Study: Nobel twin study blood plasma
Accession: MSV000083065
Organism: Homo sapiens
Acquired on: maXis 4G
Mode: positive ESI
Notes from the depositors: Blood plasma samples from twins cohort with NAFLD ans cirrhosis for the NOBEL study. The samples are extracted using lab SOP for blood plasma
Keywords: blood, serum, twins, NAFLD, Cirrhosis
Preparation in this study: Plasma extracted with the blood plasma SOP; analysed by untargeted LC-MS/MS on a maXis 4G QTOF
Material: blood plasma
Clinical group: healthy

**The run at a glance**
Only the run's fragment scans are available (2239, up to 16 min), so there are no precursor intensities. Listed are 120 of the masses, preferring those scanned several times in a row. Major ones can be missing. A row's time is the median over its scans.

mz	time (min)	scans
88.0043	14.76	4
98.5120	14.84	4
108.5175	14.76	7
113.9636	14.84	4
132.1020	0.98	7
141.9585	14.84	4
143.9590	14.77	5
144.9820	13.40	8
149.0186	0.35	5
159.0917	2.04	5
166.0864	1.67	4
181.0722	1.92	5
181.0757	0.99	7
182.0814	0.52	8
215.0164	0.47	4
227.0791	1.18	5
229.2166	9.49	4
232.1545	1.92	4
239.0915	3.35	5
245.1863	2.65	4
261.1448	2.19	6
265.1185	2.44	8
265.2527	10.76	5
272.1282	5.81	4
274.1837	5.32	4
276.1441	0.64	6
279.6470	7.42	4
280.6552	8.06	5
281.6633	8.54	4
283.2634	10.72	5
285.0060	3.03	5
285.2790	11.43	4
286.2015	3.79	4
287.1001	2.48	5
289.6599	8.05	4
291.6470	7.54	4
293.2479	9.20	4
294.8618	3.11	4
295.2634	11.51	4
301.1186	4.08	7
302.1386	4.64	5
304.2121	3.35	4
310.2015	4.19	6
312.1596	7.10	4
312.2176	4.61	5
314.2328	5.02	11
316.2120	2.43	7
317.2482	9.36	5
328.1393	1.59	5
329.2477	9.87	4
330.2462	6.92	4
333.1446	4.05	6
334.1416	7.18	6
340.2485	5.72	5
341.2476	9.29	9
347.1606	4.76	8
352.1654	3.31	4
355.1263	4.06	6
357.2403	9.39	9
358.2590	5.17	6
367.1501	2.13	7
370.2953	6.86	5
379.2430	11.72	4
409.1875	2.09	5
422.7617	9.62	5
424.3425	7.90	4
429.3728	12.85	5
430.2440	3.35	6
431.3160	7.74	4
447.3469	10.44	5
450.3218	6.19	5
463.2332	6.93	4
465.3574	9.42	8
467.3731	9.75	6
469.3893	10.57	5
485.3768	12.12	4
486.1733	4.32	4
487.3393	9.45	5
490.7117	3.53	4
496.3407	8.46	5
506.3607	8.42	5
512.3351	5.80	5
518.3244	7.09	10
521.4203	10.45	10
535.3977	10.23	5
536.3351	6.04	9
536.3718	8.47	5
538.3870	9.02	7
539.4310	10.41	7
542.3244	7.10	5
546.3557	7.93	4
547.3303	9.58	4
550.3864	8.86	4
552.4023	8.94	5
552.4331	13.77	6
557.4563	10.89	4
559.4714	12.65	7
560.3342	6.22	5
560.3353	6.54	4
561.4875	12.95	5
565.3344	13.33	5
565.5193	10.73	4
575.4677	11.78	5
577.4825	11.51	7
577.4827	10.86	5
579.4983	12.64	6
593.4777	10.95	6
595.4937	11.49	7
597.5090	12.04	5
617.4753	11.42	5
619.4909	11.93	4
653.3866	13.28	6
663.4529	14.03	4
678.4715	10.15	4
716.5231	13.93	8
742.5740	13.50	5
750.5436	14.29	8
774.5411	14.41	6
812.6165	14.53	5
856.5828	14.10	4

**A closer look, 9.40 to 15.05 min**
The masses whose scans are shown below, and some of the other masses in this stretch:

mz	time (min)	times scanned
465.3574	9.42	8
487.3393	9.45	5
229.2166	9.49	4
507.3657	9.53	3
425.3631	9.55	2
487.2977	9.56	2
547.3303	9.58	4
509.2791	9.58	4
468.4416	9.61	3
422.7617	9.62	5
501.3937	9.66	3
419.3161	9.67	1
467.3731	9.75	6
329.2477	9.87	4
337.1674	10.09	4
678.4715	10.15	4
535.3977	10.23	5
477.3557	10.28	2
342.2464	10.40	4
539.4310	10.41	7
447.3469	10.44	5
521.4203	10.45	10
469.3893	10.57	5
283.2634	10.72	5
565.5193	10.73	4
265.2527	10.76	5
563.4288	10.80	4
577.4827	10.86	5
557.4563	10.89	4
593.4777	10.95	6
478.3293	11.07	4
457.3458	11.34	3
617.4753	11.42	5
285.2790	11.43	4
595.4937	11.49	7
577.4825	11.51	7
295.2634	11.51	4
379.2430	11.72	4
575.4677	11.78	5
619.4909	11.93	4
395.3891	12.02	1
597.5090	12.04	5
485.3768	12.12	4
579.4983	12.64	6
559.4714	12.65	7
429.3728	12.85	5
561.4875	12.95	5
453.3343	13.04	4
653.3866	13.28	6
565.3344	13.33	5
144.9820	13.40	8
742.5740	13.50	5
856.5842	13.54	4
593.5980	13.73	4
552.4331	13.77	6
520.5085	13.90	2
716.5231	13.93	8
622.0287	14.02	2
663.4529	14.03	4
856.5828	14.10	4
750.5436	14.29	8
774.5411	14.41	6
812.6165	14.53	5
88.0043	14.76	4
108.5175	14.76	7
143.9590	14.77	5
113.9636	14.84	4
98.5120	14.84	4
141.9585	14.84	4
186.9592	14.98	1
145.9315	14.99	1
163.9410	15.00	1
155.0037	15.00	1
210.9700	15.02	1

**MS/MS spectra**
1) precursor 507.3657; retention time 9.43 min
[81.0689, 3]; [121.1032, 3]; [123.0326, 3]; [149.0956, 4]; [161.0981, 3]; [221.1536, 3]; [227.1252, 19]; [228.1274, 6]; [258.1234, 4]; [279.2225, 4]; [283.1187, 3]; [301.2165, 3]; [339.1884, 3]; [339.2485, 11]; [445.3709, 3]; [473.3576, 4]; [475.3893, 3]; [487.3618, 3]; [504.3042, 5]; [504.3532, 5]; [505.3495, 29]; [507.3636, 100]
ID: Tentative composition C28H52NaO6+.

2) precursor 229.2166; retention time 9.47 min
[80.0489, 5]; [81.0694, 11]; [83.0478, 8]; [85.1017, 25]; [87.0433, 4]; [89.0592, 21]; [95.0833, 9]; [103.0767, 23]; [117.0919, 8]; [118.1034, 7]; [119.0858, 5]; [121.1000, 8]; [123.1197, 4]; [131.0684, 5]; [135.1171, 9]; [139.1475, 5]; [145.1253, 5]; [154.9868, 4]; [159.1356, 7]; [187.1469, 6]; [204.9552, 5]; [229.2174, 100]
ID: Ion formula C14H29O2+; adduct and structure open.

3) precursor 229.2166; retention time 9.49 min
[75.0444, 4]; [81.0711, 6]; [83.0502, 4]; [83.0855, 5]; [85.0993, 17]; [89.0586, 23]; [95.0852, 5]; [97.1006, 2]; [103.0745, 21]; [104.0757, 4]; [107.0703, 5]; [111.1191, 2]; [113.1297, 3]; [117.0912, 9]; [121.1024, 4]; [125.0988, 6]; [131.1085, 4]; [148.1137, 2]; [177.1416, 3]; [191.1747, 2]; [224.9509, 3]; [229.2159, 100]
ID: Ion formula C14H29O2+; adduct and structure open. A better scan would help confirm this.

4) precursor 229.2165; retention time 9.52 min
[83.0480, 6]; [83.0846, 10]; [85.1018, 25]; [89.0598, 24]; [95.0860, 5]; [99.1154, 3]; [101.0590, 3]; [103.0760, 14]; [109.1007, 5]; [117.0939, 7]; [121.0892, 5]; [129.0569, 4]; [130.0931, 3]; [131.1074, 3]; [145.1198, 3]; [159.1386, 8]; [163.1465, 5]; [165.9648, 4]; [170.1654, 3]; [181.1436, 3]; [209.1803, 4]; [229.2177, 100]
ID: Likely formula C14H28O2 ([M+H]+, ion C14H29O2+). Estimated probability 0.90.
Chance of each structure for C14H28O2 [M+H]+:
  Ethyl dodecanoate, CCCCCCCCCCCC(=O)OCC: 25%
  Methyl tridecanoate, CCCCCCCCCCCCC(=O)OC: 5%
  Myristic acid, CCCCCCCCCCCCCC(=O)O: 3%
  not listed: 67%
Fragment ions:
  83.0846 C6H11+
  85.1018 C6H13+
  95.0860 C7H11+
  101.0590 C5H9O2+
  103.0760 C5H11O2+
  109.1007 C8H13+
  131.1074 C7H15O2+
  159.1386 C9H19O2+
  229.2177 precursor

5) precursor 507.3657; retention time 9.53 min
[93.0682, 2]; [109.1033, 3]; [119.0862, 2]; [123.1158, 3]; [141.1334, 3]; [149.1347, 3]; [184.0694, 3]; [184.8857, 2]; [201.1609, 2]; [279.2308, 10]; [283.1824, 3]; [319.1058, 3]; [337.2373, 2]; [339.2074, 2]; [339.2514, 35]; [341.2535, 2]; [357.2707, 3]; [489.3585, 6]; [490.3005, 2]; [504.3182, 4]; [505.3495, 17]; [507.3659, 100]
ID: Tentative composition C28H52NaO6+.

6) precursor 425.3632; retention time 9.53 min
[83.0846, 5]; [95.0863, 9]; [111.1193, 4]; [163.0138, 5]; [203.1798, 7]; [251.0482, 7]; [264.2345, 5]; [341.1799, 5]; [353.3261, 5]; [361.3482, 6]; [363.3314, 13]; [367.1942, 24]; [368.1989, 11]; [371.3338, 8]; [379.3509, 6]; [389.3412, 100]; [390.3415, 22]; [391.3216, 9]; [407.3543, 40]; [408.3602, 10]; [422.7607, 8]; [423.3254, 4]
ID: Likely formula C26H48O4 ([M+H]+, ion C26H49O4+).

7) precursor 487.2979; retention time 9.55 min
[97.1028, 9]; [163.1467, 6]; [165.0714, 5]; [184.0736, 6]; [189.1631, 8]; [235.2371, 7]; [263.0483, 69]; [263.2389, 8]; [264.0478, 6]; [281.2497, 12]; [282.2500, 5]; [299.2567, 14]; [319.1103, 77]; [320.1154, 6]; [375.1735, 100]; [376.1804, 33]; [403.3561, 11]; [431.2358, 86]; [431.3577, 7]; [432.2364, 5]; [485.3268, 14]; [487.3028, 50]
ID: [M+H]+ of C29H43O4P; best candidate, uncertain: CC(C)(C)c1cc2c(c(C(C)(C)C)c1)OP(=O)(O)Oc1c(cc(C(C)(C)C)cc1C(C)(C)C)C2. Estimated probability 0.53.
Chance of each structure for C29H43O4P [M+H]+:
  CC(C)(C)c1cc2c(c(C(C)(C)C)c1)OP(=O)(O)Oc1c(cc(C(C)(C)C)cc1C(C)(C)C)C2: 53%
  COP1(=O)Oc2c(cc(C(C)(C)C)cc2C(C)(C)C)-c2cc(C(C)(C)C)cc(C(C)(C)C)c2O1: 3%
  CC(C)(C)c1cc(C(C)(C)C)c2cc1Cc1cc(c(C(C)(C)C)cc1C(C)(C)C)OP(=O)(O)O2: 3%
  not listed: 41%
Fragment ions:
  189.1631 C14H21+
  319.1103 C17H20O4P+
  375.1735 C21H28O4P+
  376.1804 C21H29O4P+•
  431.2358 C25H36O4P+
  487.3028 precursor

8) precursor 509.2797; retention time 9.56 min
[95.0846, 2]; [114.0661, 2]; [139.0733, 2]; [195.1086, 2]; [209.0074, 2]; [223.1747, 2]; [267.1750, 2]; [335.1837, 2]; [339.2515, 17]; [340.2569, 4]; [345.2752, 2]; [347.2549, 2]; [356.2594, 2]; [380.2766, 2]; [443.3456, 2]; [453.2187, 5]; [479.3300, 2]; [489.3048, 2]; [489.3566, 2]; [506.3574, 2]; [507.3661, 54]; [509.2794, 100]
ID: Appears at about the same time as scan 7, and the two masses fit one molecule, C29H43O4P, as [M+H]+ there and [M+Na]+ here. That would make the ion C29H43NaO4P+.

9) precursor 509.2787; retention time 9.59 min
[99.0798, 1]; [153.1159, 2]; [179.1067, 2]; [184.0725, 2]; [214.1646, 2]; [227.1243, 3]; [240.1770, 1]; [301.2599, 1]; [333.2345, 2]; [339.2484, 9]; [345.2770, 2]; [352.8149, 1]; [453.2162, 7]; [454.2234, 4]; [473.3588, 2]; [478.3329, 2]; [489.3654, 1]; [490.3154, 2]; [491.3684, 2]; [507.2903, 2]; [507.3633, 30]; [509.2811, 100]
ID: Appears at about the same time as scan 7, and together they fit one molecule, C29H43O4P, as [M+H]+ there and [M+Na]+ here. That would make the ion C29H43NaO4P+.

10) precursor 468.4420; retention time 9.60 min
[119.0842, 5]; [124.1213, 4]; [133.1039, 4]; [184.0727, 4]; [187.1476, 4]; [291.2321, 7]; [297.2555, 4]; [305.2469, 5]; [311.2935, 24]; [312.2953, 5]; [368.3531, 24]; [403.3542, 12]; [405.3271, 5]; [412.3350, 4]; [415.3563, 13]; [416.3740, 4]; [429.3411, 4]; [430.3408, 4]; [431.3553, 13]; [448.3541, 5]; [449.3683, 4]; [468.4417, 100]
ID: Tentative composition C29H58NO3+.

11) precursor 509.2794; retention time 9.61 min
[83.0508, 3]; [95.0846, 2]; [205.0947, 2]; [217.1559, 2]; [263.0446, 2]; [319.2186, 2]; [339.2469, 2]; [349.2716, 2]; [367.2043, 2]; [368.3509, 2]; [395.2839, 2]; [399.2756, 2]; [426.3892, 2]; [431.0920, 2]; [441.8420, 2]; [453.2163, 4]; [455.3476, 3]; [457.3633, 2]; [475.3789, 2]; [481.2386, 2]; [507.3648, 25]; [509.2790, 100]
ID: Comes out with scan 7, and together they fit one molecule, C29H43O4P, as [M+H]+ there and [M+Na]+ here. The ion is then C29H43NaO4P+.

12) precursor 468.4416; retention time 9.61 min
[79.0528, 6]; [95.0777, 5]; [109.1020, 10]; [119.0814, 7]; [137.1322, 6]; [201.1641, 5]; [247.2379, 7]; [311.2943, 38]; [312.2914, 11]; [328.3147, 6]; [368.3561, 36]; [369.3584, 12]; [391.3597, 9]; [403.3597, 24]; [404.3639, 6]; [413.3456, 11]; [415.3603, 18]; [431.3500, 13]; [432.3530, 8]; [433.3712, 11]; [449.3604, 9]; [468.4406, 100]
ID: Tentative composition C29H58NO3+.

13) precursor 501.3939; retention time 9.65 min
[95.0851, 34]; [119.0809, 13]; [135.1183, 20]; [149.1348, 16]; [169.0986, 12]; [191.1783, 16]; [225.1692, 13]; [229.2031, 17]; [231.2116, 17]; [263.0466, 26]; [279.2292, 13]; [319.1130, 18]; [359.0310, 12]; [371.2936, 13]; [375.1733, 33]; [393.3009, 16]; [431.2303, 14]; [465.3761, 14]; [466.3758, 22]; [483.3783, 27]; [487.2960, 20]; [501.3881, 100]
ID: By mass alone: 95.0851 C7H11+.

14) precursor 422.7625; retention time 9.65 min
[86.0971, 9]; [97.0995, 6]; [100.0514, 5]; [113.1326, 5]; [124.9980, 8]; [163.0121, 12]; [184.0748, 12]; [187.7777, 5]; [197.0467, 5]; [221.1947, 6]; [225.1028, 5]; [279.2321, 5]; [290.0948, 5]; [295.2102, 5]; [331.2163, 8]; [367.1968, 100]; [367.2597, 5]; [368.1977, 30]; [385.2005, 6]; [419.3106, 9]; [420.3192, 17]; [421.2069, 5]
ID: By mass alone: 113.1326 C8H17+, 86.0971 C5H12N+.

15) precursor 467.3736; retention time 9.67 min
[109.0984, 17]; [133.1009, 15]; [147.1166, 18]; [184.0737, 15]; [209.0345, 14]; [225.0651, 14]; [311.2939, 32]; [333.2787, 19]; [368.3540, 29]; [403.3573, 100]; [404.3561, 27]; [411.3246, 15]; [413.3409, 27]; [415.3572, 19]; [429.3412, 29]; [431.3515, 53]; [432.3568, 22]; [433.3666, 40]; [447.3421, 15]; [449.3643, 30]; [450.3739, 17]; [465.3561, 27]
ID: Tentative composition C28H51O5+.

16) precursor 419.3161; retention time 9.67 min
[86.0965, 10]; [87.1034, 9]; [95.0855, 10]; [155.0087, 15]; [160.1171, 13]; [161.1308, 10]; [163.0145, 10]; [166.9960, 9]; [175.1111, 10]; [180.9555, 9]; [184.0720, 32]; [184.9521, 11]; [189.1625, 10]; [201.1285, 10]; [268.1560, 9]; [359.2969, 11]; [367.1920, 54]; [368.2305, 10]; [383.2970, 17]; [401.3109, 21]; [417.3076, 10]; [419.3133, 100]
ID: By mass alone: 95.0855 C7H11+, 86.0965 C5H12N+.

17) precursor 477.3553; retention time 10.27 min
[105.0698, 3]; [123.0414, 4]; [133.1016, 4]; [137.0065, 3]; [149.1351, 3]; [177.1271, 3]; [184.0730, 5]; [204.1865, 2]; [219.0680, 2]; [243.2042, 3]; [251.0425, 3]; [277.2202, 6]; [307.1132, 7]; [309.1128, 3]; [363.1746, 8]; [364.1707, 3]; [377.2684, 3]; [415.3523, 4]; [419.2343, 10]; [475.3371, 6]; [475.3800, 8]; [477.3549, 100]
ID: By mass alone: 133.1016 C10H13+, 105.0698 C8H9+.

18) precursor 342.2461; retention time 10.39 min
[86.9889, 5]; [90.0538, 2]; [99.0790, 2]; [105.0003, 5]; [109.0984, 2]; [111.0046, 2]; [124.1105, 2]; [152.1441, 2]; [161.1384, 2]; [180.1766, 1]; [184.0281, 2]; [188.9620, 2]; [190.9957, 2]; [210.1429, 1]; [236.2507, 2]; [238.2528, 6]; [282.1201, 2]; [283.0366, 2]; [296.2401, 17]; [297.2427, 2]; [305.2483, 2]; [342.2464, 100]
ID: Tentative composition C19H36NO2S+. Estimated probability 0.78.
Fragment ions:
  105.0003 C3H5O2S+
  152.1441 C10H18N+
  238.2528 C16H32N+
  296.2401 C18H34NS+
  342.2464 precursor

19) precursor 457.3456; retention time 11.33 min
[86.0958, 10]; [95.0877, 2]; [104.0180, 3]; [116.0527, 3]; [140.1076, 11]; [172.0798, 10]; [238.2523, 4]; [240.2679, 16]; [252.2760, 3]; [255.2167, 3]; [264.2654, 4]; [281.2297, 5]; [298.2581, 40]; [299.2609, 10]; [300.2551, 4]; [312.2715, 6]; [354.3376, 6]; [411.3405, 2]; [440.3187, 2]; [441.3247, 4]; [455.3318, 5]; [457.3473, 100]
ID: Likely formula C25H48N2O3S ([M+H]+, ion C25H49N2O3S+). Estimated probability 0.91.
Fragment ions:
  86.0958 C5H12N+
  116.0527 C5H10NS+
  140.1076 C8H14NO+
  172.0798 C8H14NOS+
  238.2523 C16H32N+
  240.2679 C16H34N+
  281.2297 C18H33S+
  312.2715 C19H38NS+
  354.3376 C22H44NO2+
  411.3405 C24H47N2OS+
  440.3187 C25H46NO3S+
  457.3473 precursor

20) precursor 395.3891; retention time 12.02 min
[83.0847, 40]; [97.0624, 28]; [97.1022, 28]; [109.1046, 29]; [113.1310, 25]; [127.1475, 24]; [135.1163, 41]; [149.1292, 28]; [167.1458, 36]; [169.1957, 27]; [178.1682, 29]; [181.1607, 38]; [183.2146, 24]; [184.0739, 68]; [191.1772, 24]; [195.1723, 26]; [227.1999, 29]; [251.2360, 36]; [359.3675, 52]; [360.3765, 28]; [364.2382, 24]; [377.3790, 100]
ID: Losses from the precursor: H2O to 377.3790, 2 H2O to 359.3675. By mass alone: 169.1957 C12H25+, 135.1163 C10H15+.

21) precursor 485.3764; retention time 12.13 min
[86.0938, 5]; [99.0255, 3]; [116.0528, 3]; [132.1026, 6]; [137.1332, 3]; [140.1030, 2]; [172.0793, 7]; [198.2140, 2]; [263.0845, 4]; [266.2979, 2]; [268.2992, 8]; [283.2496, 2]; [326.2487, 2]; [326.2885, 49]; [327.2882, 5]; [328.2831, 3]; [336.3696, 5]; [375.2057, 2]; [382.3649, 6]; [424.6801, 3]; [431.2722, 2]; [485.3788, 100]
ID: Likely formula C27H52N2O3S ([M+H]+, ion C27H53N2O3S+). Estimated probability 0.88.
Fragment ions:
  99.0255 C5H7S+
  116.0528 C5H10NS+
  132.1026 C6H14NO2+
  137.1332 C10H17+
  172.0793 C8H14NOS+
  268.2992 C18H38N+
  326.2885 C20H40NS+
  327.2882 C20H39O3+
  485.3788 precursor

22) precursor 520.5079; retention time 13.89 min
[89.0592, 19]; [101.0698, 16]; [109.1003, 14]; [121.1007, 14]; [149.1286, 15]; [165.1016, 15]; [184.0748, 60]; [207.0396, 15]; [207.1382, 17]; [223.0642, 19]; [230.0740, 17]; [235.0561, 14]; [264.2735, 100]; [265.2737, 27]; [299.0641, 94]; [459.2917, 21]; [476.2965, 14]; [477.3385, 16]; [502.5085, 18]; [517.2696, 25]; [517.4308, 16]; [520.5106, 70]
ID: By mass alone: 149.1286 C6H17N2O2+, 121.1007 C9H13+, 89.0592 C4H9O2+.

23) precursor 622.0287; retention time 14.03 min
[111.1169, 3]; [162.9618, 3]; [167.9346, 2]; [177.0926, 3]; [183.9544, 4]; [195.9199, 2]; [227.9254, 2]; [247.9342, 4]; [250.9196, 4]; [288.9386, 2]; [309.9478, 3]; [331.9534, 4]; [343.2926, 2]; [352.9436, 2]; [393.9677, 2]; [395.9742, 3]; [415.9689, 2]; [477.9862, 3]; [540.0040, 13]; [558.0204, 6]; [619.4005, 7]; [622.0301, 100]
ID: By mass alone: 111.1169 C8H15+.

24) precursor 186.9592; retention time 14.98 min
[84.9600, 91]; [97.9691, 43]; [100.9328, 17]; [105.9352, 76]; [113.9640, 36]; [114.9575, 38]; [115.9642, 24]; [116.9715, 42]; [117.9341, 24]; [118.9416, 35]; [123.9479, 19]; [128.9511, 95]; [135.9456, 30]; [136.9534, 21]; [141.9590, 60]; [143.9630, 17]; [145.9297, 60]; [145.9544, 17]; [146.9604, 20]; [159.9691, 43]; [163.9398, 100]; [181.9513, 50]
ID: Likely inorganic or metal-containing ion. Estimated probability 0.80.

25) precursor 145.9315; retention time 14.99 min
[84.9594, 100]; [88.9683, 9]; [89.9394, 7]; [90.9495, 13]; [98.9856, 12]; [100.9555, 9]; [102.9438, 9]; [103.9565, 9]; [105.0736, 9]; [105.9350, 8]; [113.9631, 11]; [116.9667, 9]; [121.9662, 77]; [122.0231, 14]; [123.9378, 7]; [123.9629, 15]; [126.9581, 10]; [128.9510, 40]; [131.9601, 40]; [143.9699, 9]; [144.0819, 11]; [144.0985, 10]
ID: Likely inorganic or metal-containing ion. Estimated probability 0.65.

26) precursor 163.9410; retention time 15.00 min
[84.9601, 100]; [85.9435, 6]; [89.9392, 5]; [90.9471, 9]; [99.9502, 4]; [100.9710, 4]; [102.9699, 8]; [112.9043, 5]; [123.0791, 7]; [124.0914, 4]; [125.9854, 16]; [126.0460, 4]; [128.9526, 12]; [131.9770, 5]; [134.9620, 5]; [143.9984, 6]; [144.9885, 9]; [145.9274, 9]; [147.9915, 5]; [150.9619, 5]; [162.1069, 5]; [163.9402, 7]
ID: Likely inorganic or metal-containing ion. Estimated probability 0.65.

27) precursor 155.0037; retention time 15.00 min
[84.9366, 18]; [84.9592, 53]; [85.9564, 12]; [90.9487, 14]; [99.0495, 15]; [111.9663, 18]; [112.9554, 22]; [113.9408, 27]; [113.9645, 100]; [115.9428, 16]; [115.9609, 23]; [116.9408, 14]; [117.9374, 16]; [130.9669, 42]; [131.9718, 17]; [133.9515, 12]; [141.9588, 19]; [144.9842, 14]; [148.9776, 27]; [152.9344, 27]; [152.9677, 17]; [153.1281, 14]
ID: Likely inorganic or metal-containing ion. Estimated probability 0.65.

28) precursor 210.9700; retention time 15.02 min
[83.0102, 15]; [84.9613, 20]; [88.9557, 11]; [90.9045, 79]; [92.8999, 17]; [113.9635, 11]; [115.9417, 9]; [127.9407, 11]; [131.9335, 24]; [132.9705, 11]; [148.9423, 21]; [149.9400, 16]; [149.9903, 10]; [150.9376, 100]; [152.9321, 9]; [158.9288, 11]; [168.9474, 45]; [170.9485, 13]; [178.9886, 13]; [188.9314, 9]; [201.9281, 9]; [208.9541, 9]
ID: Likely inorganic or metal-containing ion. Estimated probability 0.65.

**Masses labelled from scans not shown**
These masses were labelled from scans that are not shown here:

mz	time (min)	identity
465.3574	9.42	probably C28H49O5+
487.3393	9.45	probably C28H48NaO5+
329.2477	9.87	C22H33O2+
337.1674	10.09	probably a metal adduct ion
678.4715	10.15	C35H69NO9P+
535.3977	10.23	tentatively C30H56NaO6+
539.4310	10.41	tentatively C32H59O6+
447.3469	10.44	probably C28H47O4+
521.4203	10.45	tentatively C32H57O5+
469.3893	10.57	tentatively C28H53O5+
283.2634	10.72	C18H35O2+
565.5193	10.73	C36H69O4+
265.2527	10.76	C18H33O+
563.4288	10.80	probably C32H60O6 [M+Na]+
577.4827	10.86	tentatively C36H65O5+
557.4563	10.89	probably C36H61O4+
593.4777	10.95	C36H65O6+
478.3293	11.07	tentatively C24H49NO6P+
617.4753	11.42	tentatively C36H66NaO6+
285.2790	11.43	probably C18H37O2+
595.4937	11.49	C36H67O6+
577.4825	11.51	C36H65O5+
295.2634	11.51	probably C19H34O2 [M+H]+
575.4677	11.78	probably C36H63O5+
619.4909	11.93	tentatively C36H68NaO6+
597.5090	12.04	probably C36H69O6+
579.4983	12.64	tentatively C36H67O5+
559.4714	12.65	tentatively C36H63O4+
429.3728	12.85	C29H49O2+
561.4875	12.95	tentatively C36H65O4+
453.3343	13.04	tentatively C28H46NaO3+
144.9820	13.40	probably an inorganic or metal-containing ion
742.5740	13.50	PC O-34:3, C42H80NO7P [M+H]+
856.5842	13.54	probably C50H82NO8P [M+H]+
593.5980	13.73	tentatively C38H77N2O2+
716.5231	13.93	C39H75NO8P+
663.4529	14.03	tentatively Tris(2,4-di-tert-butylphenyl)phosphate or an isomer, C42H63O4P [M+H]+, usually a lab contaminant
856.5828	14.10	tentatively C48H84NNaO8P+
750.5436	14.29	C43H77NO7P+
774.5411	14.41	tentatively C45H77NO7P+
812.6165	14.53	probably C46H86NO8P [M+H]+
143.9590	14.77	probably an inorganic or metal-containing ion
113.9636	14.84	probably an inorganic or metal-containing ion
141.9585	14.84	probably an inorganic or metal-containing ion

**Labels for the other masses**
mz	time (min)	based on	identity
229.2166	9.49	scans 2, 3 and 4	probably C14H28O2 [M+H]+
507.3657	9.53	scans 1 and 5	tentatively C28H52NaO6+
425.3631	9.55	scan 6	probably C26H48O4 [M+H]+
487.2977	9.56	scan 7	tentatively CC(C)(C)c1cc2c(c(C(C)(C)C)c1)OP(=O)(O)Oc1c(cc(C(C)(C)C)cc1C(C)(C)C)C2, C29H43O4P [M+H]+, usually a lab contaminant
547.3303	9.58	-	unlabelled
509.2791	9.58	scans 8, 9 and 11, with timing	probably [M+Na]+ of the molecule that gives 487.2977 (C29H43O4P), usually a lab contaminant
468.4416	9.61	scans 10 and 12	tentatively C29H58NO3+
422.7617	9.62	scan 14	unlabelled
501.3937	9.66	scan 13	unlabelled
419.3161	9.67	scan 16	unlabelled
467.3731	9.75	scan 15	tentatively C28H51O5+
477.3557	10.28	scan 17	unlabelled
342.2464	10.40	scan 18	tentatively C19H36NO2S+
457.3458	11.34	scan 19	probably C25H48N2O3S [M+H]+
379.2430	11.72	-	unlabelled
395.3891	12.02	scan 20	unlabelled
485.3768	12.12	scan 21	probably C27H52N2O3S [M+H]+
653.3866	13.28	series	probably an ethoxylated polymer, in a series with steps of C2H4O
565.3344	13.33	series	probably an ethoxylated polymer, in a series with steps of C2H4O
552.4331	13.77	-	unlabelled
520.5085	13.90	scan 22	unlabelled
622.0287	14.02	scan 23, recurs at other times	unlabelled (perhaps background, or a peak's tail)
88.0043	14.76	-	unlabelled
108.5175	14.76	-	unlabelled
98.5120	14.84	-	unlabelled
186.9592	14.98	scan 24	probably an inorganic or metal-containing ion
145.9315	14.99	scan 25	probably an inorganic or metal-containing ion
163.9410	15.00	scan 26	probably an inorganic or metal-containing ion
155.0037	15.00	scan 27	probably an inorganic or metal-containing ion
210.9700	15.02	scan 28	probably an inorganic or metal-containing ion

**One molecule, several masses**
- At 9.56 min, 2 masses probably come from one molecule, tentatively CC(C)(C)c1cc2c(c(C(C)(C)C)c1)OP(=O)(O)Oc1c(cc(C(C)(C)C)cc1C(C)(C)C)C2 (C29H43O4P), usually a lab contaminant: 487.2977 [M+H]+ and 509.2791 [M+Na]+.